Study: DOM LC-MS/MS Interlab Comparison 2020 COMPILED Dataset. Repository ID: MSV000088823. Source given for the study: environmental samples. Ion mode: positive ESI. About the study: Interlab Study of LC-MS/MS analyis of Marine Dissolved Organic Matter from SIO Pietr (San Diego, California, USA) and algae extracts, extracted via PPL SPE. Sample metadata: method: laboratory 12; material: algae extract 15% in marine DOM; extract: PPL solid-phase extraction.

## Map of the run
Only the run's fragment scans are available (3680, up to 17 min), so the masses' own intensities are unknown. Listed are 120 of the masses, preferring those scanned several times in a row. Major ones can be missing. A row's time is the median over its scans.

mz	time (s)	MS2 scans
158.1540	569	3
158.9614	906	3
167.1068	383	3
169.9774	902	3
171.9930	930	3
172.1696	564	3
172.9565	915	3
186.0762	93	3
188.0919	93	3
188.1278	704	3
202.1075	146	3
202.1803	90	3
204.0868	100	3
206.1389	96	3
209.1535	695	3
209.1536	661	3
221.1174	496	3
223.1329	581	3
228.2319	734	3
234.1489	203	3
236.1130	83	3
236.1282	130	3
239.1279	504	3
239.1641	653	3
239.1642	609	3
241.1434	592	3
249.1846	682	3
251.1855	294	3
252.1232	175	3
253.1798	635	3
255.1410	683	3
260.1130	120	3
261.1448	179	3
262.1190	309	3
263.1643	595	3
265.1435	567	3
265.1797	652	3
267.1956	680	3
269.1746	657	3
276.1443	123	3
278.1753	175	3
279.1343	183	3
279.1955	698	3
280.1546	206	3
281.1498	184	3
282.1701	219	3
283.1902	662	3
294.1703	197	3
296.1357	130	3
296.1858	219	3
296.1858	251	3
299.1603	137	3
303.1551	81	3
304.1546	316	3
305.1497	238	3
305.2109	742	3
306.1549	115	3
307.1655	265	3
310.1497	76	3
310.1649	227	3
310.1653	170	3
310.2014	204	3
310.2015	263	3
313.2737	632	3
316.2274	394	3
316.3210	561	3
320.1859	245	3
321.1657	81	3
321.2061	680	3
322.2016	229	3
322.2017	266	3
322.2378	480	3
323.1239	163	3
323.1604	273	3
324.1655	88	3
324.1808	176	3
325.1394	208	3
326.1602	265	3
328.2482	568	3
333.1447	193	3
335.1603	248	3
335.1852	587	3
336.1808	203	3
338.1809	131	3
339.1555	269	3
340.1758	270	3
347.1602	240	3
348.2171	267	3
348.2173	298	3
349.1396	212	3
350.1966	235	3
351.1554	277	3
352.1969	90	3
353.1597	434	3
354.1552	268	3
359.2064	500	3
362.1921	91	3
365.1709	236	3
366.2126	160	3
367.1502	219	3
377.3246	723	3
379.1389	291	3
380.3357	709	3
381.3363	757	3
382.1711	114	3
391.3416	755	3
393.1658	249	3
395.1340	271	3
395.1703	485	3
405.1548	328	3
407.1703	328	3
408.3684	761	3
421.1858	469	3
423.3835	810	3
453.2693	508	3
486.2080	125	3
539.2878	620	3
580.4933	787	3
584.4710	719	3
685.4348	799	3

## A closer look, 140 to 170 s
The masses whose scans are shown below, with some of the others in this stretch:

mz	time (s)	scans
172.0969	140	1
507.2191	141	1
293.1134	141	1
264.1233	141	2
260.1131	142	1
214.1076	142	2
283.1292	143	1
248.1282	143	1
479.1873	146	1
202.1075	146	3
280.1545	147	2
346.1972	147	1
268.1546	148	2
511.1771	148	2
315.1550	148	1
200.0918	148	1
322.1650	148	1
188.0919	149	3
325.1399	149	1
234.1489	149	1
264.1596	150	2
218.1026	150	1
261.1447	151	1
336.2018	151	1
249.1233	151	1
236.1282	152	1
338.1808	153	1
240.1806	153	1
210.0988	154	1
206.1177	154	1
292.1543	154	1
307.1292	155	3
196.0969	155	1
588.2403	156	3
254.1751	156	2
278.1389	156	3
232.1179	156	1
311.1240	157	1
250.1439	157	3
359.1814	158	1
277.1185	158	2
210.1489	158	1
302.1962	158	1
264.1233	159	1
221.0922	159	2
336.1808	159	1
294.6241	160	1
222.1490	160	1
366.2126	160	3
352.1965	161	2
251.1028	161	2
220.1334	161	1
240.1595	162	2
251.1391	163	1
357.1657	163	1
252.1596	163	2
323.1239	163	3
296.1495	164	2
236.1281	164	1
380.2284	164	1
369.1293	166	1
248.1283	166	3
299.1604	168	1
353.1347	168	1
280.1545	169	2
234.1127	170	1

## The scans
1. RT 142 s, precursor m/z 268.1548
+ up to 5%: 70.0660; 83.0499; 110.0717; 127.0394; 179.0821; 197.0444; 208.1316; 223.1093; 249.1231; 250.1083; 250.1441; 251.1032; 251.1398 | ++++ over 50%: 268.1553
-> Tentative composition C14H22NO4+. A better scan would help confirm this.
Peak assignments: 268.1553 = precursor | 250.1441 = C14H20NO3+ (loss of H2O) | 127.0394 = C6H7O3+ | 83.0499 = C5H7O+ | 70.0660 = C4H8N+

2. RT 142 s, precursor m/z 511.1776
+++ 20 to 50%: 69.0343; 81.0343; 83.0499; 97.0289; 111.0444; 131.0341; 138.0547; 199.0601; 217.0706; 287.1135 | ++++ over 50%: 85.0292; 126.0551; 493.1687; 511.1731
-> Losses from the precursor: H2O to 493.1687. Low-mass fragments fit 126.0551 C6H8NO2+, 111.0444 C6H7O2+, 97.0289 C5H5O2+, 85.0292 C4H5O2+, 83.0499 C5H7O+, 81.0343 C5H5O+, 69.0343 C4H5O+. Formula candidates: C26H25F2N4O5+, score 0.09. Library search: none.

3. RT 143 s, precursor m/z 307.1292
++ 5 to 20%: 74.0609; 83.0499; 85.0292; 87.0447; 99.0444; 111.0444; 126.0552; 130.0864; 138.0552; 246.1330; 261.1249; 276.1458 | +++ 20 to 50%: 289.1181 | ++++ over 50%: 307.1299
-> The ion is C15H19N2O5+. A better scan would help confirm this.
Peak assignments: 307.1299 = precursor | 289.1181 = C15H17N2O4+ (loss of H2O) | 261.1249 = C14H17N2O3+ (loss of CH2O2) | 138.0552 = C7H8NO2+ | 130.0864 = C6H12NO2+ | 126.0552 = C6H8NO2+ | 111.0444 = C6H7O2+ | 99.0444 = C5H7O2+ | 87.0447 = C4H7O2+ | 85.0292 = C4H5O2+ | 83.0499 = C5H7O+ | 74.0609 = C3H8NO+

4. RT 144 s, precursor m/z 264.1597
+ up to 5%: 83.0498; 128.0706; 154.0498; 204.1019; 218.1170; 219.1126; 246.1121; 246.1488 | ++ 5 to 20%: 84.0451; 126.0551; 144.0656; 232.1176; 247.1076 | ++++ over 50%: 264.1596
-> The ion is C15H22NO3+.
Peak assignments: 264.1596 = precursor | 246.1488 = C15H20NO2+ (loss of H2O) | 204.1019 = C12H14NO2+ (loss of C3H8O) | 154.0498 = C7H8NO3+ | 144.0656 = C6H10NO3+ | 128.0706 = C6H10NO2+ | 126.0551 = C6H8NO2+ | 84.0451 = C4H6NO+ | 83.0498 = C5H7O+

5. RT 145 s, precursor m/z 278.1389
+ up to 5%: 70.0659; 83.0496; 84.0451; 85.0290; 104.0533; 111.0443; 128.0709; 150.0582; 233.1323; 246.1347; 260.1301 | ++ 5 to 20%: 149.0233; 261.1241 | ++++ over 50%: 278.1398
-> Tentative composition C15H20NO4+.
Peak assignments: 278.1398 = precursor | 149.0233 = C8H5O3+ | 128.0709 = C6H10NO2+ | 111.0443 = C6H7O2+ | 85.0290 = C4H5O2+ | 84.0451 = C4H6NO+ | 83.0496 = C5H7O+ | 70.0659 = C4H8N+

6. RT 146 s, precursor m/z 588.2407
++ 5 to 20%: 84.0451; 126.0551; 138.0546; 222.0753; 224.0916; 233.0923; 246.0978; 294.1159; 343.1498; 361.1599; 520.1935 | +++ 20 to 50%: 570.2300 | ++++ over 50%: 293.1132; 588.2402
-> Low-mass fragments fit 126.0551 C6H8NO2+, 84.0451 C4H6NO+. No confident formula. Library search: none.

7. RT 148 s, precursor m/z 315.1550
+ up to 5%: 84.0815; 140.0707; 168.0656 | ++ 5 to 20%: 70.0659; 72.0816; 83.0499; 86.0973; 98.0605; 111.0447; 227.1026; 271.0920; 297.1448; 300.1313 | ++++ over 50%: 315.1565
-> The ion is C14H23N2O6+.
Peak assignments: 315.1565 = precursor | 297.1448 = C14H21N2O5+ (loss of H2O) | 227.1026 = C10H15N2O4+ (loss of C4H8O2) | 168.0656 = C8H10NO3+ | 140.0707 = C7H10NO2+ | 111.0447 = C6H7O2+ | 98.0605 = C5H8NO+ | 86.0973 = C5H12N+ | 84.0815 = C5H10N+ | 83.0499 = C5H7O+ | 72.0816 = C4H10N+ | 70.0659 = C4H8N+

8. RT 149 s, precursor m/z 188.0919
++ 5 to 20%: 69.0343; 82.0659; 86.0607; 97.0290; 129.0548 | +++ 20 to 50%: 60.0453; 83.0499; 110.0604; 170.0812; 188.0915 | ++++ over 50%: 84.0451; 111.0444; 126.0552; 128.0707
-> The ion is C8H14NO4+. Likely class: Organooxygen compounds.
Peak assignments: 188.0915 = precursor | 170.0812 = C8H12NO3+ (loss of H2O) | 129.0548 = C6H9O3+ (loss of C2H5NO) | 128.0707 = C6H10NO2+ (loss of C2H4O2) | 126.0552 = C6H8NO2+ (loss of C2H6O2) | 111.0444 = C6H7O2+ (loss of C2H7NO2) | 110.0604 = C6H8NO+ (loss of C2H6O3) | 97.0290 = C5H5O2+ (loss of C3H9NO2) | 86.0607 = C4H8NO+ | 84.0451 = C4H6NO+ | 83.0499 = C5H7O+ | 82.0659 = C5H8N+ | 69.0343 = C4H5O+ | 60.0453 = C2H6NO+

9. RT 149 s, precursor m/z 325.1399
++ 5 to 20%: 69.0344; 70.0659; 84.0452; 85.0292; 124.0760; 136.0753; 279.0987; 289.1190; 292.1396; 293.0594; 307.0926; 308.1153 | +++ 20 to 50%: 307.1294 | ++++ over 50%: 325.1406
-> Likely formula C15H20N2O6 ([M+H]+, ion C15H21N2O6+).
Peak assignments: 325.1406 = precursor | 307.1294 = C15H19N2O5+ (loss of H2O) | 289.1190 = C15H17N2O4+ (loss of 2 H2O) | 279.0987 = C13H15N2O5+ (loss of C2H6O) | 136.0753 = C8H10NO+ | 124.0760 = C7H10NO+ | 85.0292 = C4H5O2+ | 84.0452 = C4H6NO+ | 70.0659 = C4H8N+ | 69.0344 = C4H5O+

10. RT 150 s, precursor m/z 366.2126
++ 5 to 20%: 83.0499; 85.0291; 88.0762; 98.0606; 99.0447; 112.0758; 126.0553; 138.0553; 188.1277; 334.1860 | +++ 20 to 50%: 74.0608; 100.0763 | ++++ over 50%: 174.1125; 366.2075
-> Formula candidates: C16H32NO8+, score 0.80. Under C16H32NO8+: assigned product ions: 334.1860 C15H28NO7+, 188.1277 C9H18NO3+, 174.1125 C8H16NO3+, 99.0447 C5H7O2+, 85.0291 C4H5O2+, 83.0499 C5H7O+. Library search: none.

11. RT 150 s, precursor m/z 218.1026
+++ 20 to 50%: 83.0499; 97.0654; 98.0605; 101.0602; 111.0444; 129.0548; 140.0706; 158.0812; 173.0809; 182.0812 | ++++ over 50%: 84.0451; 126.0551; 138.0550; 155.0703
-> The ion is C9H16NO5+.
Peak assignments: 182.0812 = C9H12NO3+ (loss of 2 H2O) | 173.0809 = C8H13O4+ (loss of CH3NO) | 158.0812 = C7H12NO3+ (loss of C2H4O2) | 155.0703 = C8H11O3+ (loss of CH5NO2) | 140.0706 = C7H10NO2+ (loss of C2H6O3) | 138.0550 = C7H8NO2+ | 129.0548 = C6H9O3+ (loss of C3H7NO2) | 126.0551 = C6H8NO2+ (loss of C3H8O3) | 111.0444 = C6H7O2+ | 101.0602 = C5H9O2+ | 98.0605 = C5H8NO+ | 97.0654 = C6H9O+ | 84.0451 = C4H6NO+ | 83.0499 = C5H7O+

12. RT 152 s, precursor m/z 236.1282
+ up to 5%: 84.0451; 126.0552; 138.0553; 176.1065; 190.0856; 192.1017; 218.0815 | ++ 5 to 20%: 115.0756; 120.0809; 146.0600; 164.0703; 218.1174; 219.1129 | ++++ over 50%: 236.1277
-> Likely formula C13H17NO3 ([M+H]+, ion C13H18NO3+).
Peak assignments: 236.1277 = precursor | 218.1174 = C13H16NO2+ (loss of H2O) | 192.1017 = C11H14NO2+ (loss of C2H4O) | 164.0703 = C9H10NO2+ (loss of C4H8O) | 146.0600 = C9H8NO+ (loss of C4H10O2) | 138.0553 = C7H8NO2+ (loss of C6H10O) | 126.0552 = C6H8NO2+ | 120.0809 = C8H10N+ | 115.0756 = C6H11O2+ | 84.0451 = C4H6NO+

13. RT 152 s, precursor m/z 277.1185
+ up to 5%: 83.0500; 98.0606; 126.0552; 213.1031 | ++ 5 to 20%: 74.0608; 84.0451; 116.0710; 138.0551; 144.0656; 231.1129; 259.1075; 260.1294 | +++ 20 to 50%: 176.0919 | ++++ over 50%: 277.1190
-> Likely formula C14H16N2O4 ([M+H]+, ion C14H17N2O4+).
Peak assignments: 277.1190 = precursor | 231.1129 = C13H15N2O2+ (loss of CH2O2) | 213.1031 = C13H13N2O+ (loss of CH2O2 + H2O) | 144.0656 = C6H10NO3+ | 138.0551 = C7H8NO2+ | 126.0552 = C6H8NO2+ | 116.0710 = C5H10NO2+ | 98.0606 = C5H8NO+ | 84.0451 = C4H6NO+ | 83.0500 = C5H7O+ | 74.0608 = C3H8NO+

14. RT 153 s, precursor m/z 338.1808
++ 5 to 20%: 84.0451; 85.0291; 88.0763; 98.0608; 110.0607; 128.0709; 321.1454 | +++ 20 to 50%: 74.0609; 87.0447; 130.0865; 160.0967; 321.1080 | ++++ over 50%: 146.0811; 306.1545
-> Likely formula C14H27NO8 ([M+H]+, ion C14H28NO8+).
Peak assignments: 160.0967 = C7H14NO3+ | 146.0811 = C6H12NO3+ | 130.0865 = C6H12NO2+ | 128.0709 = C6H10NO2+ | 110.0607 = C6H8NO+ | 98.0608 = C5H8NO+ | 88.0763 = C4H10NO+ | 87.0447 = C4H7O2+ | 85.0291 = C4H5O2+ | 84.0451 = C4H6NO+ | 74.0609 = C3H8NO+

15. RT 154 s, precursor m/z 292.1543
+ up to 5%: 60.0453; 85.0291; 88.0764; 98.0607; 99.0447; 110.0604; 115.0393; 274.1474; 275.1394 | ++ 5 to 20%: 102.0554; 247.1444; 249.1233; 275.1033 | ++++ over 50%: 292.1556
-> Likely formula C16H21NO4 ([M+H]+, ion C16H22NO4+). A better scan would help confirm this.
Peak assignments: 292.1556 = precursor | 115.0393 = C5H7O3+ | 110.0604 = C6H8NO+ | 102.0554 = C4H8NO2+ | 99.0447 = C5H7O2+ | 98.0607 = C5H8NO+ | 88.0764 = C4H10NO+ | 85.0291 = C4H5O2+ | 60.0453 = C2H6NO+

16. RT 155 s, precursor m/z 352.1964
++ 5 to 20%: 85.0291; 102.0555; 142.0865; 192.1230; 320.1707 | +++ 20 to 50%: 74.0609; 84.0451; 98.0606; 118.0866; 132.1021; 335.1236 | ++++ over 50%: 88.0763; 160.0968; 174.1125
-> Likely formula C15H29NO8 ([M+H]+, ion C15H30NO8+). Likely class: Organooxygen compounds.
Peak assignments: 320.1707 = C14H26NO7+ (loss of CH4O) | 192.1230 = C8H18NO4+ | 174.1125 = C8H16NO3+ | 160.0968 = C7H14NO3+ | 142.0865 = C7H12NO2+ | 132.1021 = C6H14NO2+ | 118.0866 = C5H12NO2+ | 102.0555 = C4H8NO2+ | 98.0606 = C5H8NO+ | 88.0763 = C4H10NO+ | 85.0291 = C4H5O2+ | 84.0451 = C4H6NO+ | 74.0609 = C3H8NO+

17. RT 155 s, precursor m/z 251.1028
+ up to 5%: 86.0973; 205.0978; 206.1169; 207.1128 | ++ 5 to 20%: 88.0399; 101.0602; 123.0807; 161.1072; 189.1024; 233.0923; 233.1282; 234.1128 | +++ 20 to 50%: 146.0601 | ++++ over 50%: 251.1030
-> Likely formula C12H14N2O4 ([M+H]+, ion C12H15N2O4+).
Peak assignments: 251.1030 = precursor | 233.0923 = C12H13N2O3+ (loss of H2O) | 207.1128 = C11H15N2O2+ (loss of CO2) | 205.0978 = C11H13N2O2+ (loss of CH2O2) | 189.1024 = C11H13N2O+ (loss of CH2O3) | 161.1072 = C10H13N2+ (loss of C2H2O4) | 146.0601 = C9H8NO+ | 101.0602 = C5H9O2+ | 88.0399 = C3H6NO2+

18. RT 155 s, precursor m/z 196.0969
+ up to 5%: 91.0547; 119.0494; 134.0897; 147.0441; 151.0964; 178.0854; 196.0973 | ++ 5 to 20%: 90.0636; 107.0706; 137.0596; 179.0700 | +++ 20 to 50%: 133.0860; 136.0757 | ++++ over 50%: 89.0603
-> The ion is C10H14NO3+.
Peak assignments: 196.0973 = precursor | 179.0700 = C10H11O3+ (loss of NH3) | 137.0596 = C8H9O2+ (loss of C2H5NO) | 136.0757 = C8H10NO+ (loss of C2H4O2) | 119.0494 = C8H7O+ (loss of C2H7NO2) | 107.0706 = C4H11O3+ (loss of C6H3N) | 89.0603 = C4H9O2+

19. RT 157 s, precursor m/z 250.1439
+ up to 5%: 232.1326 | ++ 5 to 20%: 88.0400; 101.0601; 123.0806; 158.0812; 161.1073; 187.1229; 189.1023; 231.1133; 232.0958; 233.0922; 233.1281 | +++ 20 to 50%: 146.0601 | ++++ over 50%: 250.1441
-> The ion is C14H20NO3+.

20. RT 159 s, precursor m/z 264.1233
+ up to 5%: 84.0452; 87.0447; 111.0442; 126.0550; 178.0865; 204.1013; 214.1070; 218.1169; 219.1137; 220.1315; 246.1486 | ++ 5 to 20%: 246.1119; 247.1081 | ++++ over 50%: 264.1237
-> The ion is C14H18NO4+.

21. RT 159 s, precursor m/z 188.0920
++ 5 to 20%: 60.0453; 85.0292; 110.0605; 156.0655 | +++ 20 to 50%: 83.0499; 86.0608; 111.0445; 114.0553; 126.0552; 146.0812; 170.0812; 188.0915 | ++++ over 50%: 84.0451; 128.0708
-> The ion is C8H14NO4+. Likely class: Organooxygen compounds.
Peak assignments: 188.0915 = precursor | 170.0812 = C8H12NO3+ (loss of H2O) | 156.0655 = C7H10NO3+ (loss of CH4O) | 146.0812 = C6H12NO3+ (loss of C2H2O) | 128.0708 = C6H10NO2+ (loss of C2H4O2) | 126.0552 = C6H8NO2+ (loss of C2H6O2) | 114.0553 = C5H8NO2+ (loss of C3H6O2) | 111.0445 = C6H7O2+ (loss of C2H7NO2) | 110.0605 = C6H8NO+ (loss of C2H6O3) | 86.0608 = C4H8NO+ | 85.0292 = C4H5O2+ | 84.0451 = C4H6NO+ | 83.0499 = C5H7O+ | 60.0453 = C2H6NO+

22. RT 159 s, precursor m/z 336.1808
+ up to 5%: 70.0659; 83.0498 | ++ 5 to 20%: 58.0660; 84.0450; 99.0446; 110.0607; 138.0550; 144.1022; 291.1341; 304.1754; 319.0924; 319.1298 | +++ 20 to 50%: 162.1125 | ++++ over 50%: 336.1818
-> Tentative composition C18H26NO5+. A better scan would help confirm this.
Peak assignments: 336.1818 = precursor | 162.1125 = C7H16NO3+ | 144.1022 = C7H14NO2+ | 138.0550 = C7H8NO2+ | 110.0607 = C6H8NO+ | 99.0446 = C5H7O2+ | 84.0450 = C4H6NO+ | 83.0498 = C5H7O+ | 70.0659 = C4H8N+ | 58.0660 = C3H8N+

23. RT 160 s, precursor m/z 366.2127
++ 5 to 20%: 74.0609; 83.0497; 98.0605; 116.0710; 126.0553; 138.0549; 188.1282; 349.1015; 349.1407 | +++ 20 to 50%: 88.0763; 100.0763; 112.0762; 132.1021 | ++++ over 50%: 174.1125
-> Tentatively COC1C(C)OC(OC2C(C)OC(O)C(O)C2N(C)C)C(OC)C1O or a related isomer (C16H31NO8, [M+H]+). Likely class: Organooxygen compounds.
Peak assignments: 188.1282 = C9H18NO3+ | 174.1125 = C8H16NO3+ | 138.0549 = C7H8NO2+ | 132.1021 = C6H14NO2+ | 126.0553 = C6H8NO2+ | 116.0710 = C5H10NO2+ | 112.0762 = C6H10NO+ | 100.0763 = C5H10NO+ | 98.0605 = C5H8NO+ | 88.0763 = C4H10NO+ | 83.0497 = C5H7O+ | 74.0609 = C3H8NO+

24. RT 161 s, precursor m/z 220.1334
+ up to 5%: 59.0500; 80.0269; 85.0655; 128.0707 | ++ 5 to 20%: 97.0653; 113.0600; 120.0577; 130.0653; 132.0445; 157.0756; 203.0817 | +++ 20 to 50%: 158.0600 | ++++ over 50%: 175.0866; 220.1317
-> Low-mass fragments fit 130.0653 C9H8N+, 113.0600 C6H9O2+, 97.0653 C6H9O+, 85.0655 C5H9O+. Possible markers: 130.0653 (indole methylene). No confident formula. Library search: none.

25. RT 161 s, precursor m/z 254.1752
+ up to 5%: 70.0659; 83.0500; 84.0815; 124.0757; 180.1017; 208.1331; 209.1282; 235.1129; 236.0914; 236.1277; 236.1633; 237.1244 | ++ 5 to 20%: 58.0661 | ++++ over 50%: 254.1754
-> Tentative composition C14H24NO3+.
Peak assignments: 254.1754 = precursor | 208.1331 = C12H18NO2+ (loss of C2H6O) | 180.1017 = C10H14NO2+ (loss of C4H10O) | 124.0757 = C7H10NO+ | 84.0815 = C5H10N+ | 83.0500 = C5H7O+ | 70.0659 = C4H8N+ | 58.0661 = C3H8N+

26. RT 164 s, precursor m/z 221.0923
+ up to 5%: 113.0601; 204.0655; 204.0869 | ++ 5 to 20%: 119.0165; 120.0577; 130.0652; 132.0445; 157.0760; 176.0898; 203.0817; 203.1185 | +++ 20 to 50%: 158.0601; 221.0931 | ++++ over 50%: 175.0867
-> The ion is C11H13N2O3+.
Peak assignments: 221.0931 = precursor | 204.0655 = C11H10NO3+ (loss of NH3) | 203.0817 = C11H11N2O2+ (loss of H2O) | 175.0867 = C10H11N2O+ (loss of CH2O2) | 158.0601 = C10H8NO+ (loss of CH5NO2) | 157.0760 = C10H9N2+ (loss of CH2O2 + H2O) | 132.0445 = C8H6NO+ (loss of C3H7NO2) | 130.0652 = C9H8N+ (loss of C2H5NO3) | 113.0601 = C6H9O2+

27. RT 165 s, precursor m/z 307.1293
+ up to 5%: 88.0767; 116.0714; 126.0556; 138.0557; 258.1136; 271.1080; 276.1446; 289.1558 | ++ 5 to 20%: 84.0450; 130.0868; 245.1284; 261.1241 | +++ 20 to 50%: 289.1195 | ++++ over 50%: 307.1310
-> Tentative composition C15H19N2O5+.
Peak assignments: 307.1310 = precursor | 289.1195 = C15H17N2O4+ (loss of H2O) | 271.1080 = C15H15N2O3+ (loss of 2 H2O) | 261.1241 = C14H17N2O3+ (loss of CH2O2) | 245.1284 = C14H17N2O2+ (loss of CH2O3) | 138.0557 = C7H8NO2+ | 130.0868 = C6H12NO2+ | 126.0556 = C6H8NO2+ | 116.0714 = C5H10NO2+ | 88.0767 = C4H10NO+ | 84.0450 = C4H6NO+

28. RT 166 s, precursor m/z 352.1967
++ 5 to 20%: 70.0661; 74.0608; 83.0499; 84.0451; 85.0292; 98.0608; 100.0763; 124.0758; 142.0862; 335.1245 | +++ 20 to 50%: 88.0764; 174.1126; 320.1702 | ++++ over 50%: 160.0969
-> Likely formula C15H29NO8 ([M+H]+, ion C15H30NO8+). Likely class: Organooxygen compounds.
Peak assignments: 320.1702 = C14H26NO7+ (loss of CH4O) | 174.1126 = C8H16NO3+ | 160.0969 = C7H14NO3+ | 142.0862 = C7H12NO2+ | 124.0758 = C7H10NO+ | 100.0763 = C5H10NO+ | 98.0608 = C5H8NO+ | 88.0764 = C4H10NO+ | 85.0292 = C4H5O2+ | 84.0451 = C4H6NO+ | 83.0499 = C5H7O+ | 74.0608 = C3H8NO+ | 70.0661 = C4H8N+

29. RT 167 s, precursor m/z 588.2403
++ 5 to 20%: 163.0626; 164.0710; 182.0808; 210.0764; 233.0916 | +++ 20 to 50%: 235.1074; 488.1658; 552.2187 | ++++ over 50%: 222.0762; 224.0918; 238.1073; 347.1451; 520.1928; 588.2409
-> No confident formula. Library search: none.

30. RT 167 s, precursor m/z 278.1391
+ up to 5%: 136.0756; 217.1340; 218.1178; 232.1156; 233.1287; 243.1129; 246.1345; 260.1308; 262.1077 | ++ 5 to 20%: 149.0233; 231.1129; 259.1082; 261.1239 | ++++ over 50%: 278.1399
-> The ion is C15H20NO4+. A better scan would help confirm this.

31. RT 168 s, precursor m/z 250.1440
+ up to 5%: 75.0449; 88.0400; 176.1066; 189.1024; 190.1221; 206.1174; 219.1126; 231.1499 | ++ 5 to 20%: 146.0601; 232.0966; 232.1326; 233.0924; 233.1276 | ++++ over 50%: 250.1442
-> The ion is C14H20NO3+.

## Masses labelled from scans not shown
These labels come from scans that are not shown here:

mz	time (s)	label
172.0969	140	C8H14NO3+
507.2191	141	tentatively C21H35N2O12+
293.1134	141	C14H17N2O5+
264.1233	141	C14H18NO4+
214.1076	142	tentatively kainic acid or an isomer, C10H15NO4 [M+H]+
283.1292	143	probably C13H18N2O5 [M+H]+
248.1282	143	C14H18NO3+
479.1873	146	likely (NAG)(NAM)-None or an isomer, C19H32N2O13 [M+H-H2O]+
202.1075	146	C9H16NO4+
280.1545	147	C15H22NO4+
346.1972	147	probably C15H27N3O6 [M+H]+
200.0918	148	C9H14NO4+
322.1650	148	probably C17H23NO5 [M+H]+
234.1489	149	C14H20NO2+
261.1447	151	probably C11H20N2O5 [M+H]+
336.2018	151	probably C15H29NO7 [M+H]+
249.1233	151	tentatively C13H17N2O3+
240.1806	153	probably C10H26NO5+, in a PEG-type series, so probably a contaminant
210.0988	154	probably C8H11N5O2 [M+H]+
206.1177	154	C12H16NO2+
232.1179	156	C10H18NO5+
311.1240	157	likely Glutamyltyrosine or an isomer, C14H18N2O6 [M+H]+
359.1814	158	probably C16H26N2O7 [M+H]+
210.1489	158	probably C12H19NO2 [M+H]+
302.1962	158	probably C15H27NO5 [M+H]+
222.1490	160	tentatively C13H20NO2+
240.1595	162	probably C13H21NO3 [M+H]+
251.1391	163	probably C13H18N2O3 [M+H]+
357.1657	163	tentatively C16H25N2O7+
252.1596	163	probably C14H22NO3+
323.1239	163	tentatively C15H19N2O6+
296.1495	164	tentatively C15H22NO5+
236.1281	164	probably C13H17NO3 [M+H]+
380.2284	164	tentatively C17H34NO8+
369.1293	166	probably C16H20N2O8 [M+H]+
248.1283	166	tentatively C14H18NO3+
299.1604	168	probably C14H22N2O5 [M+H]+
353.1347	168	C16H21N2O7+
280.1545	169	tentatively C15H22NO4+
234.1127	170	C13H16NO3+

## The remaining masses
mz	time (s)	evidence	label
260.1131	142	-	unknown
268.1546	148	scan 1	tentatively C14H22NO4+
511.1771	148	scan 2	unknown
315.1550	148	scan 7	C14H23N2O6+
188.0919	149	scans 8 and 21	C8H14NO4+
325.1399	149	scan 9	probably C15H20N2O6 [M+H]+
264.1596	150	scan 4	C15H22NO3+
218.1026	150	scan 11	C9H16NO5+
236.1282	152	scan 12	probably C13H17NO3 [M+H]+
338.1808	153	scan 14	probably C14H27NO8 [M+H]+
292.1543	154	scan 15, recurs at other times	probably C16H21NO4 [M+H]+ (perhaps background, or a peak's tail)
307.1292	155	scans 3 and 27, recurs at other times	probably C15H19N2O5+ (perhaps background, or a peak's tail)
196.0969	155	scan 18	C10H14NO3+
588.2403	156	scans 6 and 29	unknown
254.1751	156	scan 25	tentatively C14H24NO3+
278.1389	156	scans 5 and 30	tentatively C15H20NO4+
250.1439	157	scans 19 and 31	probably C14H20NO3+
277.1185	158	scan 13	probably C14H16N2O4 [M+H]+
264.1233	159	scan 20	probably C14H18NO4+
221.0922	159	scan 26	C11H13N2O3+
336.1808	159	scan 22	tentatively C18H26NO5+
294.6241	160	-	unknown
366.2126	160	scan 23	tentatively COC1C(C)OC(OC2C(C)OC(O)C(O)C2N(C)C)C(OC)C1O or an isomer, C16H31NO8 [M+H]+
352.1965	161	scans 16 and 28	probably C15H29NO8 [M+H]+
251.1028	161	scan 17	probably C12H14N2O4 [M+H]+
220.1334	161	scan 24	unknown